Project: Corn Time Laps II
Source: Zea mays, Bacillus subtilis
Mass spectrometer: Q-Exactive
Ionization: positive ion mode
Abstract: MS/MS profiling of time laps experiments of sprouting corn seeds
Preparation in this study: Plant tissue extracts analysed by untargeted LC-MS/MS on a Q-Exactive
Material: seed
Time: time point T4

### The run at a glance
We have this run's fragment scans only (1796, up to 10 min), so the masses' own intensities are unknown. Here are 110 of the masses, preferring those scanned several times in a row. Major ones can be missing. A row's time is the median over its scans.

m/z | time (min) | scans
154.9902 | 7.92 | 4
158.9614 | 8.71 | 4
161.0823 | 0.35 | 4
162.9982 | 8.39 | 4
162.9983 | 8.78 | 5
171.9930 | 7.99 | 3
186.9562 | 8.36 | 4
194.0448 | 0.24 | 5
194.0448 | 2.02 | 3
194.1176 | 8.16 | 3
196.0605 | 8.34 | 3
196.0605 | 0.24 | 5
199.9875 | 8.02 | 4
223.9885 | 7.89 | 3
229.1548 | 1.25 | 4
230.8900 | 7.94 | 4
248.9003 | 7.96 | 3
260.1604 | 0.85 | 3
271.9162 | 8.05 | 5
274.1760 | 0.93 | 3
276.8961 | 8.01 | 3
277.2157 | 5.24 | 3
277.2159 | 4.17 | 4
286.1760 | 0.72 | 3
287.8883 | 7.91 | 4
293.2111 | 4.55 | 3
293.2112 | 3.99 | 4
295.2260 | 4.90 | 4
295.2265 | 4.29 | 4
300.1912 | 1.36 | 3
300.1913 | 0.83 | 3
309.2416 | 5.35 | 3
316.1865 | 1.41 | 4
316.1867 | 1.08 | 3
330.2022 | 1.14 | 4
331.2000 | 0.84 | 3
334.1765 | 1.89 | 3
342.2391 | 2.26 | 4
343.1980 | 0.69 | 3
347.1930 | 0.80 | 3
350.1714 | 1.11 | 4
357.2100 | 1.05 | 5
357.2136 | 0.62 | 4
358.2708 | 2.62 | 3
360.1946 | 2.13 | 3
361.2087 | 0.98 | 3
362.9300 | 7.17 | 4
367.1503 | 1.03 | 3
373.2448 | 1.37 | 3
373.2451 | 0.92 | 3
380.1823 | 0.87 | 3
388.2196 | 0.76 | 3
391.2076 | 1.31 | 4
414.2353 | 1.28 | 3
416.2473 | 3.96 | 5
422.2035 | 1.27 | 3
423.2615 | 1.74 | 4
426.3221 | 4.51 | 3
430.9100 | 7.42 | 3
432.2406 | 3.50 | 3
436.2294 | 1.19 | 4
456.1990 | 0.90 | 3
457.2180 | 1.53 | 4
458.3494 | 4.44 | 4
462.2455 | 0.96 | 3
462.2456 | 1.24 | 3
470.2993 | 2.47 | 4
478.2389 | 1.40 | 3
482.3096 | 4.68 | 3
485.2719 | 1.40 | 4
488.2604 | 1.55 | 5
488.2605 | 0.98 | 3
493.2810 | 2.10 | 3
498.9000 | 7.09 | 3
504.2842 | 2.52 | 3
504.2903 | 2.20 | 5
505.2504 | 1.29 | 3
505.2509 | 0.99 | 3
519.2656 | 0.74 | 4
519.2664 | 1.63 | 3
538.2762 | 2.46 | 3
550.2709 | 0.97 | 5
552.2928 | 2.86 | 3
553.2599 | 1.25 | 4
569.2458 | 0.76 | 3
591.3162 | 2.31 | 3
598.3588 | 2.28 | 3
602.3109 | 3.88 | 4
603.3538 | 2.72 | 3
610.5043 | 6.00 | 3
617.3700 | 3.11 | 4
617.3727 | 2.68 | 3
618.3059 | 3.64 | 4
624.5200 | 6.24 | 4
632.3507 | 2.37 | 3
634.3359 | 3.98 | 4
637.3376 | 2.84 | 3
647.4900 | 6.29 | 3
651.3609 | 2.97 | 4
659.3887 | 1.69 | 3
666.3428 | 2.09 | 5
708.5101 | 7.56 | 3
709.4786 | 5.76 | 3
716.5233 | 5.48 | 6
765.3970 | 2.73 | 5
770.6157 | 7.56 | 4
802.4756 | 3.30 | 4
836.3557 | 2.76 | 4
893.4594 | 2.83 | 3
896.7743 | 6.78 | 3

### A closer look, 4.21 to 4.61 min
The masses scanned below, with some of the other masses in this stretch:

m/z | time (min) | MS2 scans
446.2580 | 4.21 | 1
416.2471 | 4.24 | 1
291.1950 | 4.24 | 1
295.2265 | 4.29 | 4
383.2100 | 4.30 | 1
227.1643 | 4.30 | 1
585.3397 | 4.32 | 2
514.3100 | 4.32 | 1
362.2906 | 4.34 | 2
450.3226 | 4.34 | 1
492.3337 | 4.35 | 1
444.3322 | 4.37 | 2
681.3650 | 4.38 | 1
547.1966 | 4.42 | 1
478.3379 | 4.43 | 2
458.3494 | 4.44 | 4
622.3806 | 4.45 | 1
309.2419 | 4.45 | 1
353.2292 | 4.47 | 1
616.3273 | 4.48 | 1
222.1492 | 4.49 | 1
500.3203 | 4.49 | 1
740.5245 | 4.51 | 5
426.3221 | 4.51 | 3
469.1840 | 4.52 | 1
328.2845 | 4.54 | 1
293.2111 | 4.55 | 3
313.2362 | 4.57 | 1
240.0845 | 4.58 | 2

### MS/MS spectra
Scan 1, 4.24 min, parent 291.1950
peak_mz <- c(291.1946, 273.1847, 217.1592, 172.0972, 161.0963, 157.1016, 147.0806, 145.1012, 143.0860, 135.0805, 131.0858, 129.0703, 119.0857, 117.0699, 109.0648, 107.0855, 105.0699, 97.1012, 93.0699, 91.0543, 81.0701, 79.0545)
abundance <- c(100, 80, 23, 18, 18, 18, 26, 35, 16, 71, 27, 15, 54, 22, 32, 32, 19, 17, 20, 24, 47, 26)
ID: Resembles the [M+H-2H2O]+ spectrum of FA 18:2;O3 (m/z 293.2111); the precursor differs by -H2. (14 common, 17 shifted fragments) That gives C18H27O3+. The scaffold is a hypothesis.
Peak formulas, by exact mass: 79.0545: C6H7+; 81.0701: C6H9+; 91.0543: C7H7+; 93.0699: C7H9+ (C11H18O3 lost); 97.1012: C7H13+ (C11H14O3 lost); 105.0699: C8H9+ (C10H18O3 lost); 107.0855: C8H11+ (C10H16O3 lost); 109.0648: C7H9O+ (C11H18O2 lost); 117.0699: C9H9+ (C9H18O3 lost); 119.0857: C9H11+ (C9H16O3 lost); 129.0703: C10H9+ (C8H18O3 lost); 131.0858: C10H11+ (C8H16O3 lost); 135.0805: C9H11O+ (C9H16O2 lost); 143.0860: C11H11+ (C7H16O3 lost); 145.1012: C11H13+ (C7H14O3 lost); 147.0806: C10H11O+ (C8H16O2 lost); 157.1016: C12H13+ (C6H14O3 lost); 161.0963: C11H13O+ (C7H14O2 lost); 273.1847: C18H25O2+ (H2O lost); 291.1946: C18H27O3+ precursor

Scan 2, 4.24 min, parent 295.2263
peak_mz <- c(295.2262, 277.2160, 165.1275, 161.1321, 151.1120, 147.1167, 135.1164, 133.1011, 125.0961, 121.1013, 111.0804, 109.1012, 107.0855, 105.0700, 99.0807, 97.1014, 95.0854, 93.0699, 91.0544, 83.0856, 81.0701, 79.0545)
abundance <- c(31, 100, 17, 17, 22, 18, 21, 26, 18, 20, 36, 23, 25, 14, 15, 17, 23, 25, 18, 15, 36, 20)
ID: The ion is C18H31O3+.
Peak formulas, by exact mass: 79.0545: C6H7+; 81.0701: C6H9+; 83.0856: C6H11+; 91.0544: C7H7+; 93.0699: C7H9+; 95.0854: C7H11+; 97.1014: C7H13+ (C11H18O3 lost); 99.0807: C6H11O+ (C12H20O2 lost); 105.0700: C8H9+ (C10H22O3 lost); 107.0855: C8H11+ (C10H20O3 lost); 109.1012: C8H13+ (C10H18O3 lost); 111.0804: C7H11O+ (C11H20O2 lost); 121.1013: C9H13+ (C9H18O3 lost); 125.0961: C8H13O+ (C10H18O2 lost); 133.1011: C10H13+ (C8H18O3 lost); 135.1164: C10H15+ (C8H16O3 lost); 147.1167: C11H15+ (C7H16O3 lost); 151.1120: C10H15O+ (C8H16O2 lost); 161.1321: C12H17+ (C6H14O3 lost); 165.1275: C11H17O+ (C7H14O2 lost); 277.2160: C18H29O2+ (H2O lost); 295.2262: C18H31O3+ precursor

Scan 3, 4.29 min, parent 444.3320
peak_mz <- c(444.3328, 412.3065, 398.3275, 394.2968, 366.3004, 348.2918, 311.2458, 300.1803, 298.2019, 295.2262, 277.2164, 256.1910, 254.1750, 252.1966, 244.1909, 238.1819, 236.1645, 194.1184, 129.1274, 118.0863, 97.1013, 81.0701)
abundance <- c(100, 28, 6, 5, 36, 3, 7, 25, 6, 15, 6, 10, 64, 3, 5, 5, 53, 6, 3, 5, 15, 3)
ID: C24H46NO6+; most likely C24H45NO6 as [M+H]+. No structure assigned.
Peak formulas, by exact mass: 97.1013: C7H13+; 118.0863: C5H12NO2+; 194.1184: C11H16NO2+; 236.1645: C14H22NO2+; 244.1909: C13H26NO3+; 252.1966: C15H26NO2+ (C9H20O4 lost); 254.1750: C14H24NO3+ (C10H22O3 lost); 256.1910: C14H26NO3+ (C10H20O3 lost); 295.2262: C18H31O3+ (C6H15NO3 lost); 298.2019: C16H28NO4+ (C8H18O2 lost); 300.1803: C15H26NO5+ (C9H20O lost); 348.2918: C22H38NO2+; 366.3004: C22H40NO3+ (C2H6O3 lost); 394.2968: C23H40NO4+; 398.3275: C23H44NO4+ (CH2O2 lost); 412.3065: C23H42NO5+ (CH4O lost); 444.3328: C24H46NO6+ precursor

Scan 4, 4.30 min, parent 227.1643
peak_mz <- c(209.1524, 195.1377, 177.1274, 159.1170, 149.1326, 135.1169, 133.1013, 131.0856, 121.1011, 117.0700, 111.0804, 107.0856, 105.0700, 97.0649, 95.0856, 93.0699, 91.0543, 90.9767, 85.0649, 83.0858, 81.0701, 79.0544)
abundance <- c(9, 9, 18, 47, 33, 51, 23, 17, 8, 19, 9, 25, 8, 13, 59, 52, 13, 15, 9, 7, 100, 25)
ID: The ion is C13H23O3+.
Peak formulas, by exact mass: 79.0544: C6H7+ (C7H16O3 lost); 81.0701: C6H9+ (C7H14O3 lost); 83.0858: C6H11+ (C7H12O3 lost); 85.0649: C5H9O+ (C8H14O2 lost); 91.0543: C7H7+; 93.0699: C7H9+ (C6H14O3 lost); 95.0856: C7H11+ (C6H12O3 lost); 97.0649: C6H9O+ (C7H14O2 lost); 105.0700: C8H9+; 107.0856: C8H11+ (C5H12O3 lost); 111.0804: C7H11O+ (C6H12O2 lost); 117.0700: C9H9+; 121.1011: C9H13+ (C4H10O3 lost); 131.0856: C10H11+; 133.1013: C10H13+; 135.1169: C10H15+ (C3H8O3 lost); 149.1326: C11H17+ (C2H6O3 lost); 159.1170: C12H15+; 177.1274: C12H17O+; 195.1377: C12H19O2+ (CH4O lost)

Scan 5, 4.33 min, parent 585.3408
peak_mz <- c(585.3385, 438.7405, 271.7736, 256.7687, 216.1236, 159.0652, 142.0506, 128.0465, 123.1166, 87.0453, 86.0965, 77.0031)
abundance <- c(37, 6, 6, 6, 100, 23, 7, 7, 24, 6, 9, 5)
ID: Small ions: 142.0506 C6H8NO3+, 123.1166 C9H15+, 86.0965 C5H12N+.

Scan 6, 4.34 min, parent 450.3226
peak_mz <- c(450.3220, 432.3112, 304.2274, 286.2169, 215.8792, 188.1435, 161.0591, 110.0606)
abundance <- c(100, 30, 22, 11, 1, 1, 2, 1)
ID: Mass differences fit H2O to 432.3112. Formula candidates: C26H44NO5+, score 0.90. If right, neutral C26H43NO5, [M+H]+. Assuming C26H44NO5+: assigned ions: 432.3112 C26H42NO4+, 304.2274 C19H30NO2+, 286.2169 C19H28NO+, 188.1435 C13H18N+, 161.0591 C10H9O2+.

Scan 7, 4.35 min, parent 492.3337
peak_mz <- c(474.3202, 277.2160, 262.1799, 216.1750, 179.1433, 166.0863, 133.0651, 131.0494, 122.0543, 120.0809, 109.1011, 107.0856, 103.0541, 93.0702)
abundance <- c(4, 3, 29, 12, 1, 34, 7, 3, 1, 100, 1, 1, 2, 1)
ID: Formula candidates: C28H46NO6+, score 0.82. Assuming C28H46NO6+: assigned ions: 262.1799 C16H24NO2+, 216.1750 C15H22N+, 166.0863 C9H12NO2+, 133.0651 C9H9O+, 120.0809 C8H10N+.

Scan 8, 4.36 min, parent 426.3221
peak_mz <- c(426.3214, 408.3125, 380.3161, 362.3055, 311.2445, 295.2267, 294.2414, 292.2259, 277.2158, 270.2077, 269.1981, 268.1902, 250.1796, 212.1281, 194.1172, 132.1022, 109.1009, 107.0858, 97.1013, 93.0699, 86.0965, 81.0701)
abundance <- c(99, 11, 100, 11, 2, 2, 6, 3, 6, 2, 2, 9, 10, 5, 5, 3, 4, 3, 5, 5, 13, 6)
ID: C24H44NO5+; most likely C24H43NO5 as [M+H]+. No structure assigned.
Peak formulas, by exact mass: 81.0701: C6H9+; 86.0965: C5H12N+; 93.0699: C7H9+; 97.1013: C7H13+; 109.1009: C8H13+; 194.1172: C11H16NO2+; 212.1281: C11H18NO3+; 250.1796: C15H24NO2+ (C9H20O3 lost); 268.1902: C15H26NO3+ (C9H18O2 lost); 277.2158: C18H29O2+ (C6H15NO3 lost); 294.2414: C18H32NO2+ (C6H12O3 lost); 362.3055: C23H40NO2+ (CH2O2 + H2O lost); 380.3161: C23H42NO3+ (CH2O2 lost); 408.3125: C24H42NO4+ (H2O lost); 426.3214: C24H44NO5+ precursor

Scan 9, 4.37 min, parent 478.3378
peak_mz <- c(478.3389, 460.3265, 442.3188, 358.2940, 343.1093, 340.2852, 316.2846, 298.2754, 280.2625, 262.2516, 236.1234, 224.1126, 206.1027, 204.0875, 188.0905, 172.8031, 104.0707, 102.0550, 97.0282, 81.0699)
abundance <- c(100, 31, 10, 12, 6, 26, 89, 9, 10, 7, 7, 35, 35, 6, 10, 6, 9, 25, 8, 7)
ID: Tentative composition C24H48NO8+. Another ion of the same compound would help confirm this.
Peak formulas, by exact mass: 81.0699: C6H9+; 97.0282: C5H5O2+; 102.0550: C4H8NO2+; 104.0707: C4H10NO2+; 204.0875: C8H14NO5+; 206.1027: C8H16NO5+; 224.1126: C8H18NO6+; 280.2625: C18H34NO+ (C6H14O7 lost); 298.2754: C18H36NO2+ (C6H12O6 lost); 316.2846: C18H38NO3+ (C6H10O5 lost); 340.2852: C20H38NO3+ (C4H10O5 lost); 358.2940: C20H40NO4+ (C4H8O4 lost); 442.3188: C24H44NO6+ (2 H2O lost); 460.3265: C24H46NO7+ (H2O lost); 478.3389: C24H48NO8+ precursor

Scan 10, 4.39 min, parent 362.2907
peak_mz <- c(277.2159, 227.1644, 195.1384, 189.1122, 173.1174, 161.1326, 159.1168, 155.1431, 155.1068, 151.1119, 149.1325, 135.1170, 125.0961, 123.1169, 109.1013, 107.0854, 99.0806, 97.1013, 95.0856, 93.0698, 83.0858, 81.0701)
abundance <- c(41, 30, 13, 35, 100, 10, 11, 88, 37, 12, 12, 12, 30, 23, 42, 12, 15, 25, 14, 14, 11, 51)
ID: Tentatively the lipid FA 19:1;O3 (C19H36O5, [M+NH4]+).
Peak formulas, by exact mass: 81.0701: C6H9+; 83.0858: C6H11+; 93.0698: C7H9+; 95.0856: C7H11+; 97.1013: C7H13+; 99.0806: C6H11O+; 107.0854: C8H11+; 109.1013: C8H13+; 123.1169: C9H15+; 125.0961: C8H13O+; 135.1170: C10H15+; 149.1325: C11H17+; 151.1119: C10H15O+; 155.1068: C9H15O2+; 155.1431: C10H19O+; 159.1168: C12H15+; 161.1326: C12H17+; 173.1174: C9H17O3+ (C10H23NO2 lost); 189.1122: C9H17O4+ (C10H23NO lost); 195.1384: C12H19O2+; 277.2159: C18H29O2+

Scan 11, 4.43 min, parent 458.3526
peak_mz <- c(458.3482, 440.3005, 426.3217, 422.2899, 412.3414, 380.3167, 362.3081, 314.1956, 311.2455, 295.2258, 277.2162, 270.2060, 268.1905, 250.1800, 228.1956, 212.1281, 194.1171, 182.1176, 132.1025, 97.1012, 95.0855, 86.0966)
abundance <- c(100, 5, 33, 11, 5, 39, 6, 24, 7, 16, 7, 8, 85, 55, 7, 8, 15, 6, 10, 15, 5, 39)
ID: Small ions: 132.1025 C6H14NO2+, 97.1012 C7H13+, 95.0855 C7H11+, 86.0966 C5H12N+. Often a marker: 86.0966 (leucine or isoleucine immonium); isomers are possible.

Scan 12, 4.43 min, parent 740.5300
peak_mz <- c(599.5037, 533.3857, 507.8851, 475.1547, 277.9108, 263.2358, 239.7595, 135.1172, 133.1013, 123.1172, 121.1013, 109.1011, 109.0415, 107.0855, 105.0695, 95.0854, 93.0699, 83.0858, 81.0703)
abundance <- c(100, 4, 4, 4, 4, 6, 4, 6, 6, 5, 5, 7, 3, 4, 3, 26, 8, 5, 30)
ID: Formula candidates: C41H74NO10+, score 0.74. If right, neutral C41H73NO10, [M+H]+. Assuming C41H74NO10+: assigned product ions: 599.5037 C39H67O4+, 263.2358 C18H31O+, 135.1172 C10H15+, 133.1013 C10H13+, 123.1172 C9H15+, 121.1013 C9H13+, 109.1011 C8H13+, 107.0855 C8H11+, 95.0854 C7H11+, 93.0699 C7H9+, 83.0858 C6H11+, 81.0703 C6H9+.

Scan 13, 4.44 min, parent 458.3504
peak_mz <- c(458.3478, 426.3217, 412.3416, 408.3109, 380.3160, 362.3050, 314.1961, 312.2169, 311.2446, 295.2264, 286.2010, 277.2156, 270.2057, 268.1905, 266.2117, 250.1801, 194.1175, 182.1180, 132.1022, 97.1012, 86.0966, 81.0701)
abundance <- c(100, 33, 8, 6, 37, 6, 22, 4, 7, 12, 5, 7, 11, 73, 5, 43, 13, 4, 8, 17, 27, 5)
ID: Small ions: 132.1022 C6H14NO2+, 97.1012 C7H13+, 86.0966 C5H12N+, 81.0701 C6H9+. Often a marker: 86.0966 (leucine or isoleucine immonium); isomers are possible.

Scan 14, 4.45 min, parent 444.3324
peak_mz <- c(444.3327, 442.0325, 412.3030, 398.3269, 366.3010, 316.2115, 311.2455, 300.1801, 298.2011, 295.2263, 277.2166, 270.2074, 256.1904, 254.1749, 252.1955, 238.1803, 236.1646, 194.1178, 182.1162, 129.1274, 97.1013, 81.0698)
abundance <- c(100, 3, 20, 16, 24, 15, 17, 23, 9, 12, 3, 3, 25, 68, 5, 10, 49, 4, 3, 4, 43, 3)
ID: C24H46NO6+; most likely C24H45NO6 as [M+H]+. No structure assigned.
Peak formulas, by exact mass: 97.1013: C7H13+; 129.1274: C8H17O+; 194.1178: C11H16NO2+; 236.1646: C14H22NO2+; 238.1803: C14H24NO2+; 252.1955: C15H26NO2+ (C9H20O4 lost); 254.1749: C14H24NO3+ (C10H22O3 lost); 256.1904: C14H26NO3+ (C10H20O3 lost); 270.2074: C15H28NO3+ (C9H18O3 lost); 295.2263: C18H31O3+ (C6H15NO3 lost); 298.2011: C16H28NO4+ (C8H18O2 lost); 300.1801: C15H26NO5+ (C9H20O lost); 316.2115: C16H30NO5+ (C8H16O lost); 366.3010: C22H40NO3+ (C2H6O3 lost); 398.3269: C23H44NO4+ (CH2O2 lost); 444.3327: C24H46NO6+ precursor

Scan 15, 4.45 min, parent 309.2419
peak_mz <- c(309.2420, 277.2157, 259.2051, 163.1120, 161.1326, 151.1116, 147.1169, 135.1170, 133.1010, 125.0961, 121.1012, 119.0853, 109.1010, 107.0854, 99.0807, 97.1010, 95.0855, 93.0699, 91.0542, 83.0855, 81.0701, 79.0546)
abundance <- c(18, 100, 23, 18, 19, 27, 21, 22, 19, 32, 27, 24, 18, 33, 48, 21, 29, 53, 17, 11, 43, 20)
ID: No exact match. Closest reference: FA 18:3;O ([M+H]+ 295.2268), shifted by +14.0157 (+CH2). (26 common, 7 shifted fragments) That gives C19H32O3 ([M+H]+). Treat the relationship as a lead only.
Peak formulas, by exact mass: 79.0546: C6H7+; 81.0701: C6H9+; 83.0855: C6H11+; 91.0542: C7H7+; 93.0699: C7H9+; 95.0855: C7H11+; 97.1010: C7H13+; 99.0807: C6H11O+; 107.0854: C8H11+; 109.1010: C8H13+; 119.0853: C9H11+ (C10H22O3 lost); 121.1012: C9H13+ (C10H20O3 lost); 125.0961: C8H13O+ (C11H20O2 lost); 133.1010: C10H13+ (C9H20O3 lost); 135.1170: C10H15+ (C9H18O3 lost); 147.1169: C11H15+ (C8H18O3 lost); 151.1116: C10H15O+ (C9H18O2 lost); 161.1326: C12H17+ (C7H16O3 lost); 163.1120: C11H15O+ (C8H18O2 lost); 277.2157: C18H29O2+ (CH4O lost); 309.2420: C19H33O3+ precursor

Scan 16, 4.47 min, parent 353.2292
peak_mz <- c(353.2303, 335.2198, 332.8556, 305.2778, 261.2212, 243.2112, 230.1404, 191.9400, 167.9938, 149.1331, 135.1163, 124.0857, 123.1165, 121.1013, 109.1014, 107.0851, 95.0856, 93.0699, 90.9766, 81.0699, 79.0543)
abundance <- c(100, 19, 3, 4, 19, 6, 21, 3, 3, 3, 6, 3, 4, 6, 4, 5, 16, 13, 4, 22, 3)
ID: C18H34NaO5+; most likely C18H34O5 as [M+Na]+. No structure assigned.
Peak formulas, by exact mass: 79.0543: C6H7+; 81.0699: C6H9+; 93.0699: C7H9+; 95.0856: C7H11+; 107.0851: C8H11+; 109.1014: C8H13+; 121.1013: C9H13+; 123.1165: C9H15+; 135.1163: C10H15+; 149.1331: C11H17+; 261.2212: C18H29O+; 335.2198: C18H32NaO4+ (H2O lost); 353.2303: C18H34NaO5+ precursor

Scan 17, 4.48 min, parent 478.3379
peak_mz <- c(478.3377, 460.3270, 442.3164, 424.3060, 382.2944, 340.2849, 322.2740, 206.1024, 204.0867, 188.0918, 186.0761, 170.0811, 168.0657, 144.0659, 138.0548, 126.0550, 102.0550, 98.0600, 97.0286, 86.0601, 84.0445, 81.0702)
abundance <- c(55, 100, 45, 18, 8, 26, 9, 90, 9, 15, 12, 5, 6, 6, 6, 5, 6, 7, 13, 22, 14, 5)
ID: C24H48NO8+; most likely C24H47NO8 as [M+H]+. No structure assigned.
Peak formulas, by exact mass: 81.0702: C6H9+; 84.0445: C4H6NO+; 86.0601: C4H8NO+; 97.0286: C5H5O2+; 98.0600: C5H8NO+; 102.0550: C4H8NO2+; 126.0550: C6H8NO2+; 138.0548: C7H8NO2+; 144.0659: C6H10NO3+; 168.0657: C8H10NO3+; 170.0811: C8H12NO3+; 186.0761: C8H12NO4+; 188.0918: C8H14NO4+; 204.0867: C8H14NO5+; 206.1024: C8H16NO5+; 340.2849: C20H38NO3+ (C4H10O5 lost); 382.2944: C22H40NO4+; 424.3060: C24H42NO5+ (3 H2O lost); 442.3164: C24H44NO6+ (2 H2O lost); 460.3270: C24H46NO7+ (H2O lost); 478.3377: C24H48NO8+ precursor

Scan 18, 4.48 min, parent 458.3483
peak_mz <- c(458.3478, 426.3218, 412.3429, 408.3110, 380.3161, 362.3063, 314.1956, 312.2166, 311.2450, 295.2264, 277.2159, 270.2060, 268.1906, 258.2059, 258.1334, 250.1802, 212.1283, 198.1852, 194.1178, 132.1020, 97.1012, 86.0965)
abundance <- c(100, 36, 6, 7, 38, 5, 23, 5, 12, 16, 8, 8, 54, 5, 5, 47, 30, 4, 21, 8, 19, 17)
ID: Ion C25H48NO6+; neutral C25H47NO6, RDBE 3; structure open.
Peak formulas, by exact mass: 86.0965: C5H12N+; 97.1012: C7H13+; 132.1020: C6H14NO2+; 194.1178: C11H16NO2+; 198.1852: C12H24NO+; 212.1283: C11H18NO3+; 250.1802: C15H24NO2+; 258.1334: C12H20NO5+; 258.2059: C14H28NO3+; 268.1906: C15H26NO3+ (C10H22O3 lost); 270.2060: C15H28NO3+ (C10H20O3 lost); 295.2264: C18H31O3+ (C7H17NO3 lost); 312.2166: C17H30NO4+ (C8H18O2 lost); 314.1956: C16H28NO5+ (C9H20O lost); 362.3063: C23H40NO2+; 380.3161: C23H42NO3+ (C2H6O3 lost); 408.3110: C24H42NO4+; 412.3429: C24H46NO4+ (CH2O2 lost); 426.3218: C24H44NO5+ (CH4O lost); 458.3478: C25H48NO6+ precursor

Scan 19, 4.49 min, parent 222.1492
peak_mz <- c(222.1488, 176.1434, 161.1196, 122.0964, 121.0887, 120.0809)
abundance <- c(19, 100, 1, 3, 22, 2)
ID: The ion is C13H20NO2+. Likely class: Carboxylic acids and derivatives.
Peak formulas, by exact mass: 121.0887: C8H11N+•; 176.1434: C12H18N+ (CH2O2 lost); 222.1488: C13H20NO2+ precursor

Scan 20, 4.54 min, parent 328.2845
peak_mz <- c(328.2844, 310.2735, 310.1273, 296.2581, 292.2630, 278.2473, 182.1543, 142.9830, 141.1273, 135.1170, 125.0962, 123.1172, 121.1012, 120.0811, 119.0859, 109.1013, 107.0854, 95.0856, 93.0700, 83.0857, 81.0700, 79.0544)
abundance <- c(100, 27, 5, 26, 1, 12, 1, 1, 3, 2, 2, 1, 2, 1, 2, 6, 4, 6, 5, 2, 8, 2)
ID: The ion is C19H38NO3+.
Possible structures for C19H37NO3 [M+H]+ (probability): methyl 12-(5-hydroxy-6-methylpiperidin-2-yl)dodecanoate, COC(=O)CCCCCCCCCCCC1CCC(O)C(C)N1: 0.08; CCCCCCC(O)CC1NC1CCCCCCCC(=O)OC: 0.03; something else: 0.89
Peak formulas, by exact mass: 79.0544: C6H7+; 81.0700: C6H9+; 83.0857: C6H11+; 93.0700: C7H9+; 95.0856: C7H11+; 107.0854: C8H11+; 109.1013: C8H13+; 119.0859: C9H11+; 120.0811: C8H10N+; 121.1012: C9H13+; 123.1172: C9H15+; 125.0962: C8H13O+; 135.1170: C10H15+; 141.1273: C9H17O+ (C10H21NO2 lost); 182.1543: C11H20NO+ (C8H18O2 lost); 278.2473: C18H32NO+; 292.2630: C19H34NO+ (2 H2O lost); 296.2581: C18H34NO2+ (CH4O lost); 310.2735: C19H36NO2+ (H2O lost); 328.2844: C19H38NO3+ precursor

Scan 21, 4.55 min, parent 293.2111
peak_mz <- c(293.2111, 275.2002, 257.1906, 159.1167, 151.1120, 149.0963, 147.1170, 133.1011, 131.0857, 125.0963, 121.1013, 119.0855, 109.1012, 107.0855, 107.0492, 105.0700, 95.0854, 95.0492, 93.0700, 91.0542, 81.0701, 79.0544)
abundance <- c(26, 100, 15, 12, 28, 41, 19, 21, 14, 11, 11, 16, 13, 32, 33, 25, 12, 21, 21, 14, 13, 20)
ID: The ion is C18H29O3+. Likely class: Fatty Acyls.
Peak formulas, by exact mass: 79.0544: C6H7+; 81.0701: C6H9+; 91.0542: C7H7+; 93.0700: C7H9+; 95.0492: C6H7O+ (C12H22O2 lost); 95.0854: C7H11+ (C11H18O3 lost); 105.0700: C8H9+ (C10H20O3 lost); 107.0492: C7H7O+ (C11H22O2 lost); 107.0855: C8H11+ (C10H18O3 lost); 109.1012: C8H13+ (C10H16O3 lost); 119.0855: C9H11+ (C9H18O3 lost); 121.1013: C9H13+ (C9H16O3 lost); 125.0963: C8H13O+ (C10H16O2 lost); 131.0857: C10H11+ (C8H18O3 lost); 133.1011: C10H13+ (C8H16O3 lost); 147.1170: C11H15+ (C7H14O3 lost); 149.0963: C10H13O+ (C8H16O2 lost); 151.1120: C10H15O+ (C8H14O2 lost); 159.1167: C12H15+ (C6H14O3 lost); 257.1906: C18H25O+ (2 H2O lost); 275.2002: C18H27O2+ (H2O lost); 293.2111: C18H29O3+ precursor

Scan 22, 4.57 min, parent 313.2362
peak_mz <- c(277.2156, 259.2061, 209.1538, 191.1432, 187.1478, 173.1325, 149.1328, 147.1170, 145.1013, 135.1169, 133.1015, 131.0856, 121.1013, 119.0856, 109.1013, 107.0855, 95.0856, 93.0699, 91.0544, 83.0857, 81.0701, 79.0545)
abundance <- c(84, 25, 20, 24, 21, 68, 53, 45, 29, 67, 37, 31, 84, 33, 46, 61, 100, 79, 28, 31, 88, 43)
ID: Level 3: related to the [M+H]+ ion of 8-hydroxy-8-(3-octyloxiran-2-yl)octanoic acid, CCCCCCCCC1OC1C(O)CCCCCCC(=O)O, with -H2 (-2.0157 Da). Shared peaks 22, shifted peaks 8. Formula C18H32O4, [M+H]+. The scaffold is a hypothesis.
Peak formulas, by exact mass: 79.0545: C6H7+; 81.0701: C6H9+; 83.0857: C6H11+; 91.0544: C7H7+; 93.0699: C7H9+; 95.0856: C7H11+; 107.0855: C8H11+; 109.1013: C8H13+; 119.0856: C9H11+; 121.1013: C9H13+ (C9H20O4 lost); 131.0856: C10H11+; 133.1015: C10H13+; 135.1169: C10H15+ (C8H18O4 lost); 145.1013: C11H13+; 147.1170: C11H15+; 149.1328: C11H17+ (C7H16O4 lost); 259.2061: C18H27O+ (3 H2O lost); 277.2156: C18H29O2+ (2 H2O lost)

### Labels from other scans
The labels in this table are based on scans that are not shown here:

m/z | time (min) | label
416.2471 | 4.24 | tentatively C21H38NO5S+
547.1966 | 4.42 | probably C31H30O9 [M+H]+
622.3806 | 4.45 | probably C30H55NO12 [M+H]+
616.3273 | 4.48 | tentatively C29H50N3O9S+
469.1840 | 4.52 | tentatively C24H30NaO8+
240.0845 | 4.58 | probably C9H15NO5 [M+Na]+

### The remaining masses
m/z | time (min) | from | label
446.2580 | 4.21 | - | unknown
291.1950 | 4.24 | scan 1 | C18H27O3+
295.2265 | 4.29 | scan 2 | C18H31O3+
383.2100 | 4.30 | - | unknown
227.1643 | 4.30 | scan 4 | C13H23O3+
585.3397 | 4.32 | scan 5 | unknown
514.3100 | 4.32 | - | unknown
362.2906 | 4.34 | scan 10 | tentatively FA 19:1;O3, C19H36O5 [M+NH4]+
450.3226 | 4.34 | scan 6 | unknown
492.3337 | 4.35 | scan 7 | unknown
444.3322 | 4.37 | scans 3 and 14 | probably C24H45NO6 [M+H]+
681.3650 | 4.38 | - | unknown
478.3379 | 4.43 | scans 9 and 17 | probably C24H47NO8 [M+H]+
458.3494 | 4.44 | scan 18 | C25H48NO6+
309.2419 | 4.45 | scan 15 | probably C19H32O3 [M+H]+
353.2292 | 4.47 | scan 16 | probably C18H34O5 [M+Na]+
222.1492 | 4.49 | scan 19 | C13H20NO2+
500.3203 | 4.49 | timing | probably [M+Na]+ of the molecule that gives 478.3379 (C24H47NO8)
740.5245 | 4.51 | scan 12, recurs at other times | unknown (perhaps background, or a peak's tail)
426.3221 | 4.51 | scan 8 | probably C24H43NO5 [M+H]+
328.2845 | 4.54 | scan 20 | C19H38NO3+
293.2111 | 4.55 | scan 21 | C18H29O3+
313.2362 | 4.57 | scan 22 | probably C18H32O4 [M+H]+

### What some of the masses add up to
- At 4.43 min, 2 masses probably come from one molecule, C24H47NO8: 478.3379 [M+H]+ and 500.3203 [M+Na]+.